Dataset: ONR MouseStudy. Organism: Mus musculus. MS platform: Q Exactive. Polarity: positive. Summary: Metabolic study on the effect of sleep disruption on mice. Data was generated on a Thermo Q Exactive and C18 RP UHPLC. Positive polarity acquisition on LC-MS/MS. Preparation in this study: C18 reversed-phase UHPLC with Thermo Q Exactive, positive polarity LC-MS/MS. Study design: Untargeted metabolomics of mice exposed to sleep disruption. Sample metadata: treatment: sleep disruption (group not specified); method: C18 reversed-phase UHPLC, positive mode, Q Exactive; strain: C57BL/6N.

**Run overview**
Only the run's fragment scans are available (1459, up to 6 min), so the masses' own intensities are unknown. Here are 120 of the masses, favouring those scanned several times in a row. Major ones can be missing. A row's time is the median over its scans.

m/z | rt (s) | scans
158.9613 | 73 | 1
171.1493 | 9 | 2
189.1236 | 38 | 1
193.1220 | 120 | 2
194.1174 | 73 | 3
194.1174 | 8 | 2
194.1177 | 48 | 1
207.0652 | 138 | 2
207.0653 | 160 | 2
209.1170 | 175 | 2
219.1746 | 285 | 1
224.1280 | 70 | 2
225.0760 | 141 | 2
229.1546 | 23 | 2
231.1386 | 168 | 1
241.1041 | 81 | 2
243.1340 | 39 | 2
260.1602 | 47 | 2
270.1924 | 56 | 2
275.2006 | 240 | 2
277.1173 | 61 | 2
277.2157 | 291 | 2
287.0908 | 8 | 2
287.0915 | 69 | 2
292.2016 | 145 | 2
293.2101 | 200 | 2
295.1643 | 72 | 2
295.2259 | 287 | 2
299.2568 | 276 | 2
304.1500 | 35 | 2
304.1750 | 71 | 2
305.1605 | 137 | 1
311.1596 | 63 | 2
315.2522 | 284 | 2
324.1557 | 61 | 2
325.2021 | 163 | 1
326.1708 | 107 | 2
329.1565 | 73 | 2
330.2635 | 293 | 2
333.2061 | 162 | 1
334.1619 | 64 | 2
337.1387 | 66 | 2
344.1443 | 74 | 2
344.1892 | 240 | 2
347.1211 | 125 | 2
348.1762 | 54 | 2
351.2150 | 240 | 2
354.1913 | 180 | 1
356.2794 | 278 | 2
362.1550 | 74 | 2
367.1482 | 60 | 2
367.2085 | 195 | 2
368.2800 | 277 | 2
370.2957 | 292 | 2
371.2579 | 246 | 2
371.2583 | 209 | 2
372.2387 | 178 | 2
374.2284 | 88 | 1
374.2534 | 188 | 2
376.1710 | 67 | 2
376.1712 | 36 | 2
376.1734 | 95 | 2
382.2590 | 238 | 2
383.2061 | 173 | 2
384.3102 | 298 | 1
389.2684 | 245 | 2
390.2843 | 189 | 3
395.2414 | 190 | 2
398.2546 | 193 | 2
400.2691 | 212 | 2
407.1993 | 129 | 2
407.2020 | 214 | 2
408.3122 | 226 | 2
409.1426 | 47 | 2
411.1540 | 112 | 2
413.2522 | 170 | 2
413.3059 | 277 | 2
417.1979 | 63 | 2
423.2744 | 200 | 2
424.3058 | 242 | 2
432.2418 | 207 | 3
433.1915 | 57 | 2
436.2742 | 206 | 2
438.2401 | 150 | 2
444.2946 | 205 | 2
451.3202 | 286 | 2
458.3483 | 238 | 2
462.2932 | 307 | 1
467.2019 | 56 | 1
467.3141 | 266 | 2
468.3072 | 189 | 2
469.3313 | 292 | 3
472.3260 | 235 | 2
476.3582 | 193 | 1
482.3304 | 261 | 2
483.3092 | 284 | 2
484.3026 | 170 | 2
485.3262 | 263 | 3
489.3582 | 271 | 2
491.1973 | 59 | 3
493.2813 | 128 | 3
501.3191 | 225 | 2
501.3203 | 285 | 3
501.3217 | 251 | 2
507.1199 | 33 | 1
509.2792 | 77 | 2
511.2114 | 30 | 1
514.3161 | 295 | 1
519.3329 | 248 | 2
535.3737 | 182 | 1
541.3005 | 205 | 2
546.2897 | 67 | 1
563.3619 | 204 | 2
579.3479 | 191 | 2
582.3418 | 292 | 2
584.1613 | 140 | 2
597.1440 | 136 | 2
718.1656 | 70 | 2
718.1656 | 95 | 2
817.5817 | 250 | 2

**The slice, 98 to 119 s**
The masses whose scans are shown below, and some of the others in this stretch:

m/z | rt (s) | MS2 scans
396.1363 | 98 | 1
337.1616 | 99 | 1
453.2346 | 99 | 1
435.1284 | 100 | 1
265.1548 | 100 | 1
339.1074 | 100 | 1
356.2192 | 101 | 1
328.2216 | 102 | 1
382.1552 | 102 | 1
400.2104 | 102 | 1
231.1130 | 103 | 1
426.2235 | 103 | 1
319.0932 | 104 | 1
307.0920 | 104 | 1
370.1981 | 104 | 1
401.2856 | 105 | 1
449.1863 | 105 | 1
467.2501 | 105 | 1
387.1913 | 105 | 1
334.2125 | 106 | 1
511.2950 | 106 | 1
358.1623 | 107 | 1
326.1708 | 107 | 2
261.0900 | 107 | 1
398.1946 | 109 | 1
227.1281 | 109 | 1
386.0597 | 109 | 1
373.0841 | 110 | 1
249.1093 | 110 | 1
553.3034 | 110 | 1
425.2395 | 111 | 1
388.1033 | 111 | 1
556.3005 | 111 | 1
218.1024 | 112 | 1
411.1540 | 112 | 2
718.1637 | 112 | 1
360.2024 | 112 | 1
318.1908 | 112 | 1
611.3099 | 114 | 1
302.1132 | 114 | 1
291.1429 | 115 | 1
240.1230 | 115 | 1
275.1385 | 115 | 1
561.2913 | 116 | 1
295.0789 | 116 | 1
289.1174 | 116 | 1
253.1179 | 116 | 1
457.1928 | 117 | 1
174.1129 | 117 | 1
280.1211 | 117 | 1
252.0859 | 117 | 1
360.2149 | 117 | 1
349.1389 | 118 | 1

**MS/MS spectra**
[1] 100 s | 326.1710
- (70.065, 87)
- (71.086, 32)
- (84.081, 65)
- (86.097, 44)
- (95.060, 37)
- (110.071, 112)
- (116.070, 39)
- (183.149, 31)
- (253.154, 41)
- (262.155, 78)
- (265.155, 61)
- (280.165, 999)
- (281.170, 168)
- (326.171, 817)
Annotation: Likely formula C15H23N3O5 ([M+H]+, ion C15H24N3O5+). (p = 0.80). Likely class: Carboxylic acids and derivatives.
Assigned peaks: 70.065: C4H8N+; 84.081: C5H10N+; 86.097: C5H12N+; 110.071: C5H8N3+; 253.154: C13H21N2O3+ (loss of C2H3NO2); 262.155: C14H20N3O2+ (loss of CH2O2 + H2O); 265.155: C14H21N2O3+ (loss of CH3NO2); 280.165: C14H22N3O3+ (loss of CH2O2); 326.171: precursor
Ranked candidates for C15H23N3O5 [M+H]+: 0.20 O=C(O)CCCCCCCC(=O)NC(Cc1cnc[nH]1)C(=O)O (in silico); 0.80 not listed

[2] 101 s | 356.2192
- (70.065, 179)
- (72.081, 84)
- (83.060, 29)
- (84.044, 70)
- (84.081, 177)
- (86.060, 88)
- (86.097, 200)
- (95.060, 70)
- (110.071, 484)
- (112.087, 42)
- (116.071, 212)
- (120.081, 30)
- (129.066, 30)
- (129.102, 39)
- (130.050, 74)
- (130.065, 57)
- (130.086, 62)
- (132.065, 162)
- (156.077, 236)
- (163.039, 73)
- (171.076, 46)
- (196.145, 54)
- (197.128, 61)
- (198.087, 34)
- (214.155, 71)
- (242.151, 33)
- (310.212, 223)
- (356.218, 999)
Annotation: Likely formula C17H29N3O5 ([M+H]+, ion C17H30N3O5+). (p = 0.77). Likely class: Carboxylic acids and derivatives. A better scan would help confirm this.
Assigned peaks: 70.065: C4H8N+; 72.081: C4H10N+; 83.060: C4H7N2+; 84.044: C4H6NO+; 84.081: C5H10N+; 86.060: C4H8NO+; 86.097: C5H12N+; 95.060: C5H7N2+; 110.071: C5H8N3+; 112.087: C5H10N3+; 116.071: C5H10NO2+; 120.081: C8H10N+; 129.066: C5H9N2O2+; 129.102: C6H13N2O+; 130.050: C5H8NO3+; 130.065: C9H8N+; 130.086: C6H12NO2+; 132.065: C5H10NO3+; 156.077: C6H10N3O2+; 163.039: C9H7O3+; 171.076: C7H11N2O3+ (loss of C10H19NO2); 196.145: C10H18N3O+ (loss of C7H12O4); 197.128: C10H17N2O2+ (loss of C7H13NO3); 198.087: C8H12N3O3+ (loss of C9H18O2); 214.155: C10H20N3O2+ (loss of C7H10O3); 310.212: C16H28N3O3+ (loss of CH2O2); 356.218: precursor

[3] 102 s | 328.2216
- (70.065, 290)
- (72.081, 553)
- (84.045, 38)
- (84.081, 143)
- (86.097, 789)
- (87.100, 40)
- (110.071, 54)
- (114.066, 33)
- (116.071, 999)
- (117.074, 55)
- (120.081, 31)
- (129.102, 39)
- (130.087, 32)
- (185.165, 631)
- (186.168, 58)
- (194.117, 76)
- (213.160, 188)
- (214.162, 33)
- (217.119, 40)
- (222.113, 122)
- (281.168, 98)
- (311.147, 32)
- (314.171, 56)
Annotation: Likely formula C16H29N3O4 ([M+H]+, ion C16H30N3O4+). (p = 0.97). Likely class: Carboxylic acids and derivatives.
Assigned peaks: 70.065: C4H8N+; 72.081: C4H10N+; 84.081: C5H10N+; 86.097: C5H12N+; 110.071: C5H8N3+; 116.071: C5H10NO2+; 185.165: C10H21N2O+ (loss of C6H9NO3); 194.117: C11H16NO2+ (loss of C5H14N2O2); 213.160: C11H21N2O2+ (loss of C5H9NO2); 217.119: C9H17N2O4+ (loss of C7H13N)
Ranked candidates for C16H29N3O4 [M+H]+: 0.10 Ile-Val-Pro, CCC(C)C(N)C(=O)NC(C(=O)N1CCCC1C(=O)O)C(C)C; 0.08 Val-Ile-Pro, CCC(C)C(NC(=O)C(N)C(C)C)C(=O)N1CCCC1C(=O)O; 0.06 Leu-Val-Pro, CC(C)CC(N)C(=O)NC(C(=O)N1CCCC1C(=O)O)C(C)C; 0.04 Val-Leu-Pro, CC(C)CC(NC(=O)C(N)C(C)C)C(=O)N1CCCC1C(=O)O; 0.72 not listed

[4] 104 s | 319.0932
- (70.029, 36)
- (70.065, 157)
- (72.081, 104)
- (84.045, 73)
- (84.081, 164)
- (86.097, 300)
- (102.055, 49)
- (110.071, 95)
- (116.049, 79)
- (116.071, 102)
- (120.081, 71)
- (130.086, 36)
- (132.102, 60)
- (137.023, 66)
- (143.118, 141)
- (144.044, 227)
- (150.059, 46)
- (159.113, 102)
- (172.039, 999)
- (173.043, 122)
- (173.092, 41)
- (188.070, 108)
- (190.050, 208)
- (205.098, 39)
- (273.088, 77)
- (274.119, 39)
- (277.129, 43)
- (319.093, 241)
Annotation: Likely formula C15H14N2O6 ([M+H]+, ion C15H15N2O6+). (p = 0.94). Likely class: Carboxylic acids and derivatives.
Assigned peaks: 70.065: C4H8N+; 84.045: C4H6NO+; 84.081: C5H10N+; 102.055: C4H8NO2+; 116.049: C8H6N+; 116.071: C5H10NO2+; 120.081: C8H10N+ (loss of C7H5NO6); 137.023: C7H5O3+ (loss of C8H10N2O3); 144.044: C9H6NO+ (loss of C6H9NO5); 172.039: C10H6NO2+ (loss of C5H9NO4); 188.070: C11H10NO2+ (loss of C4H5NO4); 190.050: C10H8NO3+ (loss of C5H7NO3); 273.088: C14H13N2O4+ (loss of CH2O2); 319.093: precursor
Ranked candidates for C15H14N2O6 [M+H]+: 0.22 N#CC(=Cc1ccc(O)cc1)C(=O)NC(CCC(=O)O)C(=O)O (in silico); 0.78 not listed

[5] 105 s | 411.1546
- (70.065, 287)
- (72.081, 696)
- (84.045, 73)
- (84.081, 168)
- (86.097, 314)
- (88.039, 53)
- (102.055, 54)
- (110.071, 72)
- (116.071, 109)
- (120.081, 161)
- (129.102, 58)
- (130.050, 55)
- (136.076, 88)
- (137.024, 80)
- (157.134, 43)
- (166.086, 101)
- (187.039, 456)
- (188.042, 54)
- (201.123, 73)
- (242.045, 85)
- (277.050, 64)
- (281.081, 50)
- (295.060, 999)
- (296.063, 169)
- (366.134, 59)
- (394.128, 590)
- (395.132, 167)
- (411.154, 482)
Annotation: Precursor loses NH3 to 394.128. Candidate ion formulas, none certain: C22H23N2O6+, score 0.54; C14H27N4O8S+, score 0.40. Under C22H23N2O6+: fragments: 394.128 C22H20NO6+, 366.134 C21H20NO5+, 295.060 C17H11O5+, 281.081 C17H13O4+, 277.050 C17H9O4+, 242.045 C13H8NO4+, 187.039 C11H7O3+, 166.086 C9H12NO2+, 137.024 C7H5O3+, 136.076 C8H10NO+, 130.050 C5H8NO3+, 129.102 C6H13N2O+, 120.081 C8H10N+, 116.071 C5H10NO2+, 102.055 C4H8NO2+, 88.039 C3H6NO2+, 86.097 C5H12N+, 84.081 C5H10N+, 84.045 C4H6NO+, 72.081 C4H10N+, 70.065 C4H8N+.

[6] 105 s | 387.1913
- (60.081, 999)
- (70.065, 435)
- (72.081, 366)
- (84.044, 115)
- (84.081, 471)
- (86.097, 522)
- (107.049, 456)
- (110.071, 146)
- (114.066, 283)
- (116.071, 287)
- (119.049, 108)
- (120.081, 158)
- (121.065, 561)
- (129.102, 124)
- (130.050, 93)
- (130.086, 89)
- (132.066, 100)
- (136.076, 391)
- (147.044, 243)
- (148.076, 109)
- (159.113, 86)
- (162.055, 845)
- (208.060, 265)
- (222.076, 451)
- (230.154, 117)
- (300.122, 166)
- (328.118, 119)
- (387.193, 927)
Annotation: Likely formula C21H27N2O5 ([M]+, ion C21H27N2O5+). (p = 0.91). Likely class: Carboxylic acids and derivatives.
Assigned peaks: 60.081: C3H10N+; 70.065: C4H8N+; 72.081: C4H10N+; 84.044: C4H6NO+; 84.081: C5H10N+; 86.097: C5H12N+; 107.049: C7H7O+; 116.071: C5H10NO2+; 119.049: C8H7O+; 120.081: C8H10N+; 121.065: C8H9O+; 129.102: C6H13N2O+; 130.050: C5H8NO3+; 130.086: C6H12NO2+; 132.066: C5H10NO3+; 136.076: C8H10NO+; 147.044: C9H7O2+; 148.076: C9H10NO+; 159.113: C7H15N2O2+; 162.055: C9H8NO2+; 208.060: C10H10NO4+ (loss of C11H17NO); 222.076: C11H12NO4+ (loss of C10H15NO); 230.154: C15H20NO+ (loss of C6H7NO4); 300.122: C17H18NO4+ (loss of C4H9NO); 328.118: C18H18NO5+ (loss of C3H9N); 387.193: precursor
Ranked candidates for C21H27N2O5 [M]+: 0.22 C[N+](C)(C)C(Cc1ccc(O)cc1)C(=O)NC(Cc1ccc(O)cc1)C(=O)O (in silico); 0.78 not listed

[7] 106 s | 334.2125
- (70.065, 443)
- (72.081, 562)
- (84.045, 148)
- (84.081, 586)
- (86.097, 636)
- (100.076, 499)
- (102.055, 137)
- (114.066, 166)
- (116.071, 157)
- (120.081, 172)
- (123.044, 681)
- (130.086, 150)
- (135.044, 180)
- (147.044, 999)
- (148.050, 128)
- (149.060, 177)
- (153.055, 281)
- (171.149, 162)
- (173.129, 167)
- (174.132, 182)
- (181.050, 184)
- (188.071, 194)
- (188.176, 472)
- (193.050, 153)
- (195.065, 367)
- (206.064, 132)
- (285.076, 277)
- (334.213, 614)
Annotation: Likely formula C18H27N3O3 ([M+H]+, ion C18H28N3O3+). A better scan would help confirm this. (p = 0.87).
Assigned peaks: 70.065: C4H8N+; 72.081: C4H10N+; 84.045: C4H6NO+; 84.081: C5H10N+; 86.097: C5H12N+; 100.076: C5H10NO+; 102.055: C4H8NO2+; 114.066: C4H8N3O+; 116.071: C5H10NO2+; 120.081: C8H10N+; 123.044: C7H7O2+; 130.086: C6H12NO2+; 135.044: C8H7O2+ (loss of C10H21N3O); 147.044: C9H7O2+ (loss of C9H21N3O); 149.060: C9H9O2+ (loss of C9H19N3O); 153.055: C8H9O3+ (loss of C10H19N3); 171.149: C9H19N2O+ (loss of C9H9NO2); 173.129: C8H17N2O2+ (loss of C10H11NO); 188.071: C11H10NO2+ (loss of C7H18N2O); 188.176: C9H22N3O+ (loss of C9H6O2); 195.065: C8H9N3O3+•; 334.213: precursor
Ranked candidates for C18H27N3O3 [M+H]+: 0.15 CC(=O)NCCCNCCCCNC(=O)C=Cc1ccc(O)cc1 (in silico); 0.85 not listed

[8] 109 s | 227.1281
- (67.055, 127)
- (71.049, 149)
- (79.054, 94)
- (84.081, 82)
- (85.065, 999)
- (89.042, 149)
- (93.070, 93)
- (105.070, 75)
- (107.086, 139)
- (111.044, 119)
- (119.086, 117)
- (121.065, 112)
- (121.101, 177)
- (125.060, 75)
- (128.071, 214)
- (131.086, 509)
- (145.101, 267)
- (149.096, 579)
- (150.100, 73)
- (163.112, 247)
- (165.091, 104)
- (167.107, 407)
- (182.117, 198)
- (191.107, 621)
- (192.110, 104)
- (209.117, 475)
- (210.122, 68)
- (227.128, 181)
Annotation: [M+H]+ of C12H18O4, probably 12-hydroxyjasmonic acid, O=C(O)CC1CCC(=O)C1CC=CCCO. (p = 0.85). Likely class: Fatty Acyls.
Assigned peaks: 67.055: C5H7+ (loss of C7H12O4); 71.049: C4H7O+ from *C=CCCO; 79.054: C6H7+ (loss of C6H12O4); 85.065: C5H9O+ from *CC=CCCO; 93.070: C7H9+ (loss of C5H10O4); 105.070: C8H9+ (loss of C4H10O4); 107.086: C8H11+ (loss of C4H8O4); 111.044: C6H7O2+ (loss of C6H12O2); 119.086: C9H11+ (loss of C3H8O4); 121.065: C8H9O+ (loss of C4H10O3); 125.060: C7H9O2+ (loss of C5H10O2); 131.086: C10H11+; 145.101: C11H13+; 149.096: C10H13O+ (loss of C2H6O3); 163.112: C11H15O+ (loss of CH2O2 + H2O); 165.091: C10H13O2+ (loss of C2H6O2); 167.107: C10H15O2+ from *C1CCC(=O)C1CC=CCCO; 191.107: C12H15O2+ (loss of 2 H2O); 209.117: C12H17O3+ (loss of H2O); 227.128: precursor
Ranked candidates for C12H18O4 [M+H]+: 0.85 12-hydroxyjasmonic acid, O=C(O)CC1CCC(=O)C1CC=CCCO; 0.03 5-[2-(5-acetyloxolan-2-yl)ethyl]oxolan-2-one, CC(=O)C1CCC(CCC2CCC(=O)O2)O1; 0.12 not listed

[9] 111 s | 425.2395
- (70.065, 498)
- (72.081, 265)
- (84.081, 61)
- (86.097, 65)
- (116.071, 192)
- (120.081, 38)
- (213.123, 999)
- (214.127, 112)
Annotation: The ion is C20H33N4O6+. (p = 0.99). Likely class: Polypeptides.
Assigned peaks: 70.065: C4H8N+; 72.081: C4H10N+; 84.081: C5H10N+; 86.097: C5H12N+; 116.071: C5H10NO2+; 213.123: C10H17N2O3+

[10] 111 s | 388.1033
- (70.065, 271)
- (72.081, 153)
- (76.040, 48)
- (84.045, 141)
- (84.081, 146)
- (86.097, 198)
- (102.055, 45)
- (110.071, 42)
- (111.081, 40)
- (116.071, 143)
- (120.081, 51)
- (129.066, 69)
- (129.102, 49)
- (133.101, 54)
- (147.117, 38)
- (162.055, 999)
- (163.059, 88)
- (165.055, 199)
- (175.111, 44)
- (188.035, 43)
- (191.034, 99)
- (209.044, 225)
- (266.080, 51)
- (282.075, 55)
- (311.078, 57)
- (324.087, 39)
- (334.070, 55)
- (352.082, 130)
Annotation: Likely formula C19H17NO8 ([M+H]+, ion C19H18NO8+). (p = 0.90).
Assigned peaks: 70.065: C4H8N+; 72.081: C4H10N+; 76.040: C2H6NO2+; 84.045: C4H6NO+; 84.081: C5H10N+; 102.055: C4H8NO2+; 116.071: C5H10NO2+; 120.081: C8H10N+; 133.101: C10H13+; 162.055: C9H8NO2+; 165.055: C9H9O3+; 188.035: C10H6NO3+; 191.034: C10H7O4+ (loss of C9H11NO4); 209.044: C10H9O5+ (loss of C9H9NO3); 266.080: C16H12NO3+ (loss of C3H6O5); 282.075: C16H12NO4+ (loss of C3H6O4); 311.078: C14H15O8+ (loss of C5H3N); 334.070: C19H12NO5+ (loss of 3 H2O); 352.082: C19H14NO6+ (loss of 2 H2O)

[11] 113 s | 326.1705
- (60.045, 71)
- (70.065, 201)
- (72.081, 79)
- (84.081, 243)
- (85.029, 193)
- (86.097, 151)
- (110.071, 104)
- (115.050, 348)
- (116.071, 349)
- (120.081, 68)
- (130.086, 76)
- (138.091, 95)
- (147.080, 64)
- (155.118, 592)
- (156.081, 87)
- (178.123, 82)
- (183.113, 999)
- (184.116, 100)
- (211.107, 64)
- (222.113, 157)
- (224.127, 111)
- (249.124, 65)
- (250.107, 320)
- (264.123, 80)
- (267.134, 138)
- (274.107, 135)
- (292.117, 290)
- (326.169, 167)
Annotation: The ion is C15H24N3O5+. (p = 0.94). Likely class: Carboxylic acids and derivatives.
Assigned peaks: 60.045: C2H6NO+; 70.065: C4H8N+; 72.081: C4H10N+; 84.081: C5H10N+; 85.029: C4H5O2+; 86.097: C5H12N+; 110.071: C5H8N3+; 115.050: C4H7N2O2+; 116.071: C5H10NO2+; 120.081: C8H10N+; 130.086: C6H12NO2+ (loss of C9H12N2O3); 138.091: C8H12NO+ (loss of C7H12N2O4); 147.080: C10H11O+ (loss of C5H13N3O4); 155.118: C8H15N2O+ (loss of C7H9NO4); 156.081: C11H10N+; 178.123: C11H16NO+ (loss of C4H8N2O4); 183.113: C9H15N2O2+ (loss of C6H9NO3); 211.107: C10H15N2O3+ (loss of C5H9NO2); 222.113: C12H16NO3+ (loss of C3H8N2O2); 224.127: C12H18NO3+ (loss of C3H6N2O2); 249.124: C13H17N2O3+ (loss of C2H7NO2); 250.107: C13H16NO4+ (loss of C2H8N2O); 264.123: C14H18NO4+ (loss of CH6N2O); 267.134: C13H19N2O4+ (loss of C2H5NO); 326.169: precursor

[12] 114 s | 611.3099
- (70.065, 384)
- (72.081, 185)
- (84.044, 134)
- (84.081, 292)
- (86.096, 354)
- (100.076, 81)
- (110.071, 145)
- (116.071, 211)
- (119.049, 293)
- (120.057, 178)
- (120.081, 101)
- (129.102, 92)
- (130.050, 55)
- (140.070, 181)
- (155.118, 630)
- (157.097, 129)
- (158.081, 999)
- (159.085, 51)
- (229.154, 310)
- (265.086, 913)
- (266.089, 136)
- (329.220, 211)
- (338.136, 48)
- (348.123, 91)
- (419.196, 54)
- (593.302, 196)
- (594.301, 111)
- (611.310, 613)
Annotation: Precursor loses H2O to 593.302. By mass alone: 130.050 C5H8NO3+, 120.081 C8H10N+, 116.071 C5H10NO2+, 86.096 C5H12N+, 84.081 C5H10N+, 84.044 C4H6NO+, 72.081 C4H10N+, 70.065 C4H8N+.

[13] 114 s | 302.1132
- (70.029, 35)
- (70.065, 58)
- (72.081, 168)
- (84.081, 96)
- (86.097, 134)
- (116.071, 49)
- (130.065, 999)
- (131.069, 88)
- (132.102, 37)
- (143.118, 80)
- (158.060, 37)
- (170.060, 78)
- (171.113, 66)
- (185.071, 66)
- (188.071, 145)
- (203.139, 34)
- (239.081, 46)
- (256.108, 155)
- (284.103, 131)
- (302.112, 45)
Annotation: Level 4: C15H15N3O4 | [M+H]+.
Assigned peaks: 70.065: C4H8N+; 72.081: C4H10N+; 84.081: C5H10N+; 116.071: C5H10NO2+ (loss of C10H6N2O2); 130.065: C9H8N+ (loss of C6H8N2O4); 170.060: C11H8NO+ (loss of C4H8N2O3); 185.071: C11H9N2O+ (loss of C4H7NO3); 188.071: C11H10NO2+ (loss of C4H6N2O2); 239.081: C14H11N2O2+ (loss of CH5NO2); 256.108: C14H14N3O2+ (loss of CH2O2); 284.103: C15H14N3O3+ (loss of H2O); 302.112: precursor

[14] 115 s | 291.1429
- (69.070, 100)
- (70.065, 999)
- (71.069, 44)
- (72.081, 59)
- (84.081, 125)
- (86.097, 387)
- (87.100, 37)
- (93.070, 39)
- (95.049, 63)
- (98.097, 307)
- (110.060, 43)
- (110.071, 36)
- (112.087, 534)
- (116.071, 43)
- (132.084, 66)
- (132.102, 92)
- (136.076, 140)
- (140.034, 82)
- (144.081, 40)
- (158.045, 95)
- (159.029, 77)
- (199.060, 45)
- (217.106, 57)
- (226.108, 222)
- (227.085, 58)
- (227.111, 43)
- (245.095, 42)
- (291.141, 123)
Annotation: Tentative composition C14H19N4O3+. This spectrum alone may not be enough to confirm it. (p = 0.51).
Assigned peaks: 69.070: C5H9+; 70.065: C4H8N+; 72.081: C4H10N+; 84.081: C5H10N+; 86.097: C5H12N+; 95.049: C6H7O+ (loss of C8H12N4O2); 98.097: C6H12N+ (loss of C8H7N3O3); 110.060: C6H8NO+ (loss of C8H11N3O2); 112.087: C5H10N3+ (loss of C9H9NO3); 116.071: C5H10NO2+ (loss of C9H9N3O); 132.102: C6H14NO2+ (loss of C8H5N3O); 136.076: C8H10NO+ (loss of C6H9N3O2); 140.034: C6H6NO3+ (loss of C8H13N3); 226.108: C9H14N4O3+•

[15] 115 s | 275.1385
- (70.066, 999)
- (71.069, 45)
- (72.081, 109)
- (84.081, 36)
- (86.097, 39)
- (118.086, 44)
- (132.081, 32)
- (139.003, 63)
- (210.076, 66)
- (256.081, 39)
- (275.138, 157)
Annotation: Likely formula C15H18N2O3 ([M+H]+, ion C15H19N2O3+). A better scan would help confirm this. (p = 0.84).
Assigned peaks: 70.066: C4H8N+; 72.081: C4H10N+; 118.086: C5H12NO2+ (loss of C10H7NO); 275.138: precursor

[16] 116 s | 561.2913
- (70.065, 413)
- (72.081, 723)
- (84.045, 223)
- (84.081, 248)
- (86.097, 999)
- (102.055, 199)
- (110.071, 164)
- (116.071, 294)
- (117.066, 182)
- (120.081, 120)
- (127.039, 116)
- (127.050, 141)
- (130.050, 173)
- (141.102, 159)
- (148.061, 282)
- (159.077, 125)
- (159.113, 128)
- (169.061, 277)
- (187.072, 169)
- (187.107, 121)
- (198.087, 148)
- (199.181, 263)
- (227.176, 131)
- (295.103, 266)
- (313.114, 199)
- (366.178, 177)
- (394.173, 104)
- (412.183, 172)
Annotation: By mass alone: 130.050 C5H8NO3+, 120.081 C8H10N+, 116.071 C5H10NO2+, 102.055 C4H8NO2+, 86.097 C5H12N+, 84.081 C5H10N+, 84.045 C4H6NO+, 72.081 C4H10N+, 70.065 C4H8N+.

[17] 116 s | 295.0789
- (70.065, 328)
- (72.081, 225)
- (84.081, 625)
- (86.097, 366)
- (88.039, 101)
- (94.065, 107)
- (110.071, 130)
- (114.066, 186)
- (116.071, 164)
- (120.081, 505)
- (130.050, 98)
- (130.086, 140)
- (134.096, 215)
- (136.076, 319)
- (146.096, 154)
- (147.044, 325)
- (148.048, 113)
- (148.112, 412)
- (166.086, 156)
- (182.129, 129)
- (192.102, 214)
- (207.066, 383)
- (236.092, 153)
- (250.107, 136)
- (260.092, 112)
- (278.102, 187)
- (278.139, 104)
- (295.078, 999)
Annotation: Tentative composition C10H19N2O4S2+. A better scan would help confirm this. (p = 0.73).
Assigned peaks: 70.065: C4H8N+; 72.081: C4H10N+; 84.081: C5H10N+; 86.097: C5H12N+; 88.039: C3H6NO2+; 94.065: C6H8N+; 116.071: C5H10NO2+ (loss of C5H9NO2S2); 120.081: C8H10N+; 130.050: C5H8NO3+ (loss of C5H11NOS2); 130.086: C6H12NO2+ (loss of C4H7NO2S2); 134.096: C9H12N+; 136.076: C8H10NO+; 146.096: C10H12N+; 147.044: C9H7O2+; 148.112: C10H14N+; 166.086: C9H12NO2+; 295.078: precursor
Ranked candidates for C10H18N2O4S2 [M+H]+: 0.30 CCC(C)C1=NC(C(=O)NCCS(=O)(=O)O)CS1; 0.70 not listed

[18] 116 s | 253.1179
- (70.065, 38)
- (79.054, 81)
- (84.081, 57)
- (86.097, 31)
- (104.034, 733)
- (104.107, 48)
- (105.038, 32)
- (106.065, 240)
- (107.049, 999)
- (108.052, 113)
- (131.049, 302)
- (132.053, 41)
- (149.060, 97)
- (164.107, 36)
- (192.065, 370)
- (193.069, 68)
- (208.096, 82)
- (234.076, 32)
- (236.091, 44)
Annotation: Likely formula C12H16N2O4 ([M+H]+, ion C12H17N2O4+). (p = 0.90).
Assigned peaks: 79.054: C6H7+ (loss of C6H10N2O4); 84.081: C5H10N+ (loss of C7H7NO4); 104.034: C3H6NO3+ (loss of C9H11NO); 106.065: C7H8N+ (loss of C5H9NO4); 107.049: C7H7O+ (loss of C5H10N2O3); 131.049: C9H7O+ (loss of C3H10N2O3); 149.060: C9H9O2+ (loss of C3H8N2O2); 192.065: C10H10NO3+ (loss of C2H7NO); 208.096: C11H14NO3+ (loss of CH3NO); 236.091: C12H14NO4+ (loss of NH3)

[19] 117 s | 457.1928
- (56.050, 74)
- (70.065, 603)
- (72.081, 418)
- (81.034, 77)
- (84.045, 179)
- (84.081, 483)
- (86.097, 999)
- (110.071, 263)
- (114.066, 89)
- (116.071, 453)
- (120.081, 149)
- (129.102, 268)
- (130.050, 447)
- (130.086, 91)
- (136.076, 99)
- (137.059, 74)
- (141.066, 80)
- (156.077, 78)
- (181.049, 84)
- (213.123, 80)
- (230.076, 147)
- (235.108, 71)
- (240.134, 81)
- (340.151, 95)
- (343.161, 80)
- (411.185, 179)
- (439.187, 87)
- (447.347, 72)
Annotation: By mass alone: 130.050 C5H8NO3+, 120.081 C8H10N+, 116.071 C5H10NO2+, 86.097 C5H12N+, 84.081 C5H10N+, 84.045 C4H6NO+, 72.081 C4H10N+, 70.065 C4H8N+, 56.050 C3H6N+. Candidate ion formulas, none certain: C19H29N4O9+, score 0.15.

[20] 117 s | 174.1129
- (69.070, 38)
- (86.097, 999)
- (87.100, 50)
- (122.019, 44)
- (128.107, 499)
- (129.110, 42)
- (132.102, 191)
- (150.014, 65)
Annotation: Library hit: N-acetyl-l-leucine; C8H15NO3; [M+H]+; CC(=O)NC(CC(C)C)C(=O)O. The isomer N-Acetyl-D-allo-isoleucine (CCC(C)C(NC(C)=O)C(=O)O) fits about as well. (Organic acids and derivatives / Carboxylic acids and derivatives).
Assigned peaks: 86.097: C5H12N+ (loss of C3H4O3); 128.107: C7H14NO+ (loss of CH2O2); 132.102: C6H14NO2+ (loss of C2H2O)

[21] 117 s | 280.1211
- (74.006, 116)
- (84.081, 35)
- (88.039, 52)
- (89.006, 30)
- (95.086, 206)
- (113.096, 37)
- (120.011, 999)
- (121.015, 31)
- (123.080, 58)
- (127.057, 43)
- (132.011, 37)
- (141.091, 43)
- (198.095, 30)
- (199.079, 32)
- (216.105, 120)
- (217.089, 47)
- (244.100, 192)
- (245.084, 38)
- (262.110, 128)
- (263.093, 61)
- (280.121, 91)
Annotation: Likely formula C11H21NO5S ([M+H]+, ion C11H22NO5S+). (p = 0.99). Likely class: Carboxylic acids and derivatives.
Assigned peaks: 74.006: C2H4NS+; 88.039: C3H6NO2+ (loss of C8H16O3S); 95.086: C7H11+ (loss of C4H11NO5S); 120.011: C3H6NO2S+ (loss of C8H16O3); 123.080: C8H11O+; 127.057: C7H11S+ (loss of C4H11NO5); 141.091: C8H13O2+ (loss of C3H9NO3S); 216.105: C10H18NO2S+ (loss of CH2O2 + H2O); 217.089: C10H17O3S+ (loss of CH5NO2); 244.100: C11H18NO3S+ (loss of 2 H2O); 262.110: C11H20NO4S+ (loss of H2O); 280.121: precursor
Ranked candidates for C11H21NO5S [M+H]+: 0.15 CCCCCC(O)C(SCC(N)C(=O)O)C(=O)O (in silico); 0.85 not listed

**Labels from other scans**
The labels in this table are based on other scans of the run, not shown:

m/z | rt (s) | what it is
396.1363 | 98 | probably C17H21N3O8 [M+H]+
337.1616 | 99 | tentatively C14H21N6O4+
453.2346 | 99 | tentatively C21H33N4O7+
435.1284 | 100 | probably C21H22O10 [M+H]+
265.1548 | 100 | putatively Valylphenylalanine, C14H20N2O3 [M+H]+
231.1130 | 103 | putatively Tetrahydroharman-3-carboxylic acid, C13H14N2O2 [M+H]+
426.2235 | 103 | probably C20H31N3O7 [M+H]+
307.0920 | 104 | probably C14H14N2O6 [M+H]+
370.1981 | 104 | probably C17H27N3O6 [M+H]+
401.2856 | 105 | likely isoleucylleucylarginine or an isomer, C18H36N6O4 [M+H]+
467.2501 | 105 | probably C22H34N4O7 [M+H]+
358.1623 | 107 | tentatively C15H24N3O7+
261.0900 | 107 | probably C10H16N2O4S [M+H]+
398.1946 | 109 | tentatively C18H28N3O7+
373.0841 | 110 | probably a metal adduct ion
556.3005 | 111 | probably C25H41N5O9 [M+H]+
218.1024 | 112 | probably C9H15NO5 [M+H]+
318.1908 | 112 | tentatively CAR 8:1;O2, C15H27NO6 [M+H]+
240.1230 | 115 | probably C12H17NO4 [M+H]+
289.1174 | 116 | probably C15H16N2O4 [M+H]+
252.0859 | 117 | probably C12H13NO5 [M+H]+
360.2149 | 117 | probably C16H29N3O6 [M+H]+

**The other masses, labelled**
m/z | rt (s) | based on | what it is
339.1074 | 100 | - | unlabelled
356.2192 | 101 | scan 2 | probably C17H29N3O5 [M+H]+
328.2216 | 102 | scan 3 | probably C16H29N3O4 [M+H]+
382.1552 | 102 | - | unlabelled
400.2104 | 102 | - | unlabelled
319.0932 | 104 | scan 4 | probably C15H14N2O6 [M+H]+
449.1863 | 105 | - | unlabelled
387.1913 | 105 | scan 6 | probably C21H27N2O5 [M]+
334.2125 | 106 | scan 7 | probably C18H27N3O3 [M+H]+
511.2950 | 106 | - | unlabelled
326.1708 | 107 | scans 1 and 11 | probably C15H23N3O5 [M+H]+
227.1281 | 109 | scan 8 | likely 12-hydroxyjasmonic acid, C12H18O4 [M+H]+
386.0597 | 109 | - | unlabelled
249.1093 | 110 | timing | probably [M+Na]+ of the molecule that gives 227.1281 (likely 12-hydroxyjasmonic acid)
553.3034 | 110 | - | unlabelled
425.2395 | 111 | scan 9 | C20H33N4O6+
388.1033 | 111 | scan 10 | probably C19H17NO8 [M+H]+
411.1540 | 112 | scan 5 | unlabelled
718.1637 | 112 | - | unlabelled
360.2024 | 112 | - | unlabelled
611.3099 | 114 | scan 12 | unlabelled
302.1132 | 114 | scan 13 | probably C15H15N3O4 [M+H]+
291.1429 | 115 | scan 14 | tentatively C14H19N4O3+
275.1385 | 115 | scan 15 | probably C15H18N2O3 [M+H]+
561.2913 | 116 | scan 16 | unlabelled
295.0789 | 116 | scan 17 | tentatively C10H19N2O4S2+
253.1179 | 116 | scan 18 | probably C12H16N2O4 [M+H]+
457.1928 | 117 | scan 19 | unlabelled
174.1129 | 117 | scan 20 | putatively N-acetyl-l-leucine or an isomer, C8H15NO3 [M+H]+
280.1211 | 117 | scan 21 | probably C11H21NO5S [M+H]+
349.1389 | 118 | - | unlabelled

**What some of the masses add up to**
- At 109 s, 2 masses probably come from one molecule, likely 12-hydroxyjasmonic acid (C12H18O4): 227.1281 [M+H]+ and 249.1093 [M+Na]+.